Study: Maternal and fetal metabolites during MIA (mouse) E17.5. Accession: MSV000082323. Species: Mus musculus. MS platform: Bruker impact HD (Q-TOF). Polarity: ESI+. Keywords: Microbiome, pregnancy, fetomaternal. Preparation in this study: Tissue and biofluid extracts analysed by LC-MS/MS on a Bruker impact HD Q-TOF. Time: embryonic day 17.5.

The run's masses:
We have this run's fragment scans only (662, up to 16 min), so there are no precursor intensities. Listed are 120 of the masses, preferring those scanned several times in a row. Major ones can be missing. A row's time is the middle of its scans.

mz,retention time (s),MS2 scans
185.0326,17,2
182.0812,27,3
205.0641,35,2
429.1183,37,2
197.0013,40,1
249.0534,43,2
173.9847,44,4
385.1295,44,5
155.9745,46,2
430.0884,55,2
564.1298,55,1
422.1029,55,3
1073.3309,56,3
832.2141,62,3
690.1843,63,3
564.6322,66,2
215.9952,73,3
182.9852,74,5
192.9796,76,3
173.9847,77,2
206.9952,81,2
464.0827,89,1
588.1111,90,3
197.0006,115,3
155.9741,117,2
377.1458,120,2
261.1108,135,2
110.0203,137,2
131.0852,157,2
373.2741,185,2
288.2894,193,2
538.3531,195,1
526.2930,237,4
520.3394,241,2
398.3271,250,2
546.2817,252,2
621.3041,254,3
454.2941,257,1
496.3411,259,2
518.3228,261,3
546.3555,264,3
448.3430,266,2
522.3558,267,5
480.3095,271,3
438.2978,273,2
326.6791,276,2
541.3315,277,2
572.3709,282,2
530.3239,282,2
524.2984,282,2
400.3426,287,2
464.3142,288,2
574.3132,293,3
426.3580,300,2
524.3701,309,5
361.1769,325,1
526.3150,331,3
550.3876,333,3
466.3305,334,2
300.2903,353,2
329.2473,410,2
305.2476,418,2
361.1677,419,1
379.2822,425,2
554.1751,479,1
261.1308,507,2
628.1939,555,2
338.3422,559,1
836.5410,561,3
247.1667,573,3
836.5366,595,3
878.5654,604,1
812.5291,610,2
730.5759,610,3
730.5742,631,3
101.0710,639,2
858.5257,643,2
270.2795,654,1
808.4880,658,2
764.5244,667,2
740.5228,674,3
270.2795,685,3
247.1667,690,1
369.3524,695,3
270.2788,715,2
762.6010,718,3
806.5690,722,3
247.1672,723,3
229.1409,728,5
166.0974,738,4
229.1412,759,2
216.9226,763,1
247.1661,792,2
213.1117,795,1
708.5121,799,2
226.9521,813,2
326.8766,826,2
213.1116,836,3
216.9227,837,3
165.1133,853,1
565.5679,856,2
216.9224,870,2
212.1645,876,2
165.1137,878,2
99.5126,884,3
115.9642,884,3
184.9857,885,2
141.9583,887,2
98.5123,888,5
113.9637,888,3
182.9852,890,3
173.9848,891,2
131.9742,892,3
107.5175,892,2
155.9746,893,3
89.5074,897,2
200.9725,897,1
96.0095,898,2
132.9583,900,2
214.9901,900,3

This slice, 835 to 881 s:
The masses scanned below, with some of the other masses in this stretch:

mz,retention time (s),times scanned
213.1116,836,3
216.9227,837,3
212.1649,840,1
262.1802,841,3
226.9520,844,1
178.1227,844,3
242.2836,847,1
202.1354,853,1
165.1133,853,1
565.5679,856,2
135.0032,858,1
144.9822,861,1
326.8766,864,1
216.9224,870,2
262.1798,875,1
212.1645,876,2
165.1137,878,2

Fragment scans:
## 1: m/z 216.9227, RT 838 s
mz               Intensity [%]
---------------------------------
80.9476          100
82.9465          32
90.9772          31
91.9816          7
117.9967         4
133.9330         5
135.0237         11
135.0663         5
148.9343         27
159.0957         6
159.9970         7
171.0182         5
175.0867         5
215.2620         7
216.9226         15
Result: Probably not a sample metabolite as such: salt cluster ion, C2O2ClF3Na3+.

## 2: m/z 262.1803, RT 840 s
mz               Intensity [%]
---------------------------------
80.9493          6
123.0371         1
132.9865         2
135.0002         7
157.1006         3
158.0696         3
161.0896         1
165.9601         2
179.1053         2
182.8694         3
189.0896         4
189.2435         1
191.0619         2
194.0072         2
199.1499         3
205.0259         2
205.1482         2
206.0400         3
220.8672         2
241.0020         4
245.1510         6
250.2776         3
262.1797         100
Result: Composition C16H24NO2+; not identified further.

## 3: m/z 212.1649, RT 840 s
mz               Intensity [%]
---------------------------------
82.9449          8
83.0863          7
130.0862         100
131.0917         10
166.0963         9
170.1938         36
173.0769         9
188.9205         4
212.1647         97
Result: Likely formula C12H21NO2 ([M+H]+, ion C12H22NO2+). This scan alone may not settle the call.
Annotated peaks:
m/z 83.0863 C6H11+
m/z 130.0862 C6H12NO2+ (C6H10 lost)
m/z 212.1647 C12H22NO2+ precursor
Chance of each structure for C12H21NO2 [M+H]+:
1-(cyclohexylamino)cyclopentane-1-carboxylic acid, O=C(O)C1(NC2CCCCC2)CCCC1 0.13
cyclohexyl piperidine-2-carboxylate, O=C(OC1CCCCC1)C1CCCCN1 0.04
cyclohexyl piperidine-1-carboxylate, O=C(OC1CCCCC1)N1CCCCC1 0.03
something else 0.80

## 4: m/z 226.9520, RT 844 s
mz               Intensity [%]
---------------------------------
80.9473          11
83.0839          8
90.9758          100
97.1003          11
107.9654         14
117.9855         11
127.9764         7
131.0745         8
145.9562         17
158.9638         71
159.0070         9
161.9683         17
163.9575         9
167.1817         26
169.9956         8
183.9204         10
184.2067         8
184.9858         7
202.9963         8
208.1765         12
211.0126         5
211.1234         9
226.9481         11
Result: Likely salt cluster ion. This scan alone may not settle the call.

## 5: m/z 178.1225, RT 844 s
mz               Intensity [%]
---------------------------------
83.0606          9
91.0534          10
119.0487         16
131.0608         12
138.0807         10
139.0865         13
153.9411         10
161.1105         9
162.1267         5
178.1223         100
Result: Tentative composition C11H16NO+.

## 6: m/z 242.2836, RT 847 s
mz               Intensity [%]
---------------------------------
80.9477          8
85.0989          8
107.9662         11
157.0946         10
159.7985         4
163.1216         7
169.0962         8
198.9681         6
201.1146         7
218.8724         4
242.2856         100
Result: Tentative composition C16H36N+.

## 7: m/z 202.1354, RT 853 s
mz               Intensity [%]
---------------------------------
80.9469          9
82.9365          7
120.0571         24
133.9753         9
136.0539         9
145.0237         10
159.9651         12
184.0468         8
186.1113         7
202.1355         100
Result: Composition C11H21ClN+; not identified further. This scan alone may not settle the call.

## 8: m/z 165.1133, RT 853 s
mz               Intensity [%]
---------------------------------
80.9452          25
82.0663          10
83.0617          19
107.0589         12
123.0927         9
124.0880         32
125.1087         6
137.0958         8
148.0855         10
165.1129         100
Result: Tentative composition C8H13N4+.
Annotated peaks:
m/z 82.0663 C5H8N+ (C3H5N3 lost)
m/z 83.0617 C4H7N2+ (C4H6N2 lost)
m/z 123.0927 C7H11N2+ (CH2N2 lost)
m/z 124.0880 C6H10N3+ (C2H3N lost)
m/z 165.1129 C8H13N4+ precursor

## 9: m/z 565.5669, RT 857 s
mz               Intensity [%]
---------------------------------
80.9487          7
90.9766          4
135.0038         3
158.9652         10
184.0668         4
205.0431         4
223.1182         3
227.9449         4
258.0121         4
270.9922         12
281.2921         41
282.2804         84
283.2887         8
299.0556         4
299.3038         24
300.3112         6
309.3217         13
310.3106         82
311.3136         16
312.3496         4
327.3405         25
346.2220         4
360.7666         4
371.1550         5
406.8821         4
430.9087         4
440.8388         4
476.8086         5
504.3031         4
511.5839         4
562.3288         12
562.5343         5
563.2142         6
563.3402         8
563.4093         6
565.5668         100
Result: [M+H]+ of C36H72N2O2; probably N-[2-(hexadecanoylamino)ethyl]octadecanamide, CCCCCCCCCCCCCCCCCC(=O)NCCNC(=O)CCCCCCCCCCCCCCC or a near isomer. This scan alone may not settle the call.
Annotated peaks:
m/z 282.2804 C18H36NO+
m/z 299.3038 C18H39N2O+
m/z 310.3106 C20H40NO+
m/z 565.5668 C36H73N2O2+ precursor

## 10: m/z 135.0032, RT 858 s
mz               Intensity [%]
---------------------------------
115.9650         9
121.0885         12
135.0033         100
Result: Likely inorganic or metal-containing ion. This scan alone may not settle the call.

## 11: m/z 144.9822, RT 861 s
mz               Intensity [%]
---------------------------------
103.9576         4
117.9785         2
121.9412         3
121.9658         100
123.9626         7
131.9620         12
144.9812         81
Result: Likely inorganic or metal-containing ion.

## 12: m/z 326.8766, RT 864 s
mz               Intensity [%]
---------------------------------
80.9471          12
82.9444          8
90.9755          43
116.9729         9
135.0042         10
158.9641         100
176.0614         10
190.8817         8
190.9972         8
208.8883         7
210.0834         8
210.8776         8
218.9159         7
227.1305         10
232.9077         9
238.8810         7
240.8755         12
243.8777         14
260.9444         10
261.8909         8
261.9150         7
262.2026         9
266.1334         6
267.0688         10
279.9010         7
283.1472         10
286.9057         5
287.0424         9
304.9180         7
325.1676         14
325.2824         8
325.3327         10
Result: Likely inorganic or metal-containing ion. This scan alone may not settle the call.

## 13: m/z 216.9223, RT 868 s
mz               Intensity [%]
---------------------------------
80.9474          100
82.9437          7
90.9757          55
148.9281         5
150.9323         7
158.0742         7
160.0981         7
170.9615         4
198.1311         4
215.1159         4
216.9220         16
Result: Probably not a sample metabolite as such: salt cluster ion, C2O2ClF3Na3+.

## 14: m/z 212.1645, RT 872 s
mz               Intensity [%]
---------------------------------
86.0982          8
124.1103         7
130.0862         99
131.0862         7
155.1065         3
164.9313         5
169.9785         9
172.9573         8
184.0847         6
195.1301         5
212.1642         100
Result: Likely formula C12H21NO2 ([M+H]+, ion C12H22NO2+).
Annotated peaks:
m/z 130.0862 C6H12NO2+ (C6H10 lost)
m/z 131.0862 C10H11+
m/z 212.1642 C12H22NO2+ precursor
Chance of each structure for C12H21NO2 [M+H]+:
cyclohexyl piperidine-1-carboxylate, O=C(OC1CCCCC1)N1CCCCC1 0.10
something else 0.90

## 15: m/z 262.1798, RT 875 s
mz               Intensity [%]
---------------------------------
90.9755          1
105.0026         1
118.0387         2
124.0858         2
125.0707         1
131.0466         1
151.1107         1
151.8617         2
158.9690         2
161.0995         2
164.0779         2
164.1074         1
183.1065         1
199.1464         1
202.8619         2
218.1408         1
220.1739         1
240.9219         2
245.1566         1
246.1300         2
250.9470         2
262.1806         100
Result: Likely formula C16H23NO2 ([M+H]+, ion C16H24NO2+).

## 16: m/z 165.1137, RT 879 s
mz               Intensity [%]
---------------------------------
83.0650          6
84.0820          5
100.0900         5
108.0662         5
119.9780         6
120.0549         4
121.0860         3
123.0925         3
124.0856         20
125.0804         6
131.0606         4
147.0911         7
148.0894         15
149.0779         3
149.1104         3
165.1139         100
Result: Composition C8H13N4+; not identified further. This scan alone may not settle the call.

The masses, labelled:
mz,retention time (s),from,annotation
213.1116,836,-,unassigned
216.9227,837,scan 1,probably a salt cluster ion
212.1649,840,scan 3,probably C12H21NO2 [M+H]+
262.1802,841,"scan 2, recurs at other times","probably C16H24NO2+ (perhaps background, or a peak's tail)"
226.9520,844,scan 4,probably a salt cluster ion
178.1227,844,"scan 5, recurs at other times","tentatively C11H16NO+ (perhaps background, or a peak's tail)"
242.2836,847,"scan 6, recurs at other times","tentatively C16H36N+ (perhaps background, or a peak's tail)"
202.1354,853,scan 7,probably C11H21ClN+
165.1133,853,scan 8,tentatively C8H13N4+
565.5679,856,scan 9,"likely N-[2-(hexadecanoylamino)ethyl]octadecanamide or an isomer, C36H72N2O2 [M+H]+, usually a lab contaminant"
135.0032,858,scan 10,probably an inorganic or metal-containing ion
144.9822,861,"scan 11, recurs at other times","probably an inorganic or metal-containing ion (perhaps background, or a peak's tail)"
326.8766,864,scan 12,probably an inorganic or metal-containing ion
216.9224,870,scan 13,probably a salt cluster ion
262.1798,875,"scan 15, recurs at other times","probably C16H23NO2 [M+H]+ (perhaps background, or a peak's tail)"
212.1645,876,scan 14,probably C12H21NO2 [M+H]+
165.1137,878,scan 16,probably C8H13N4+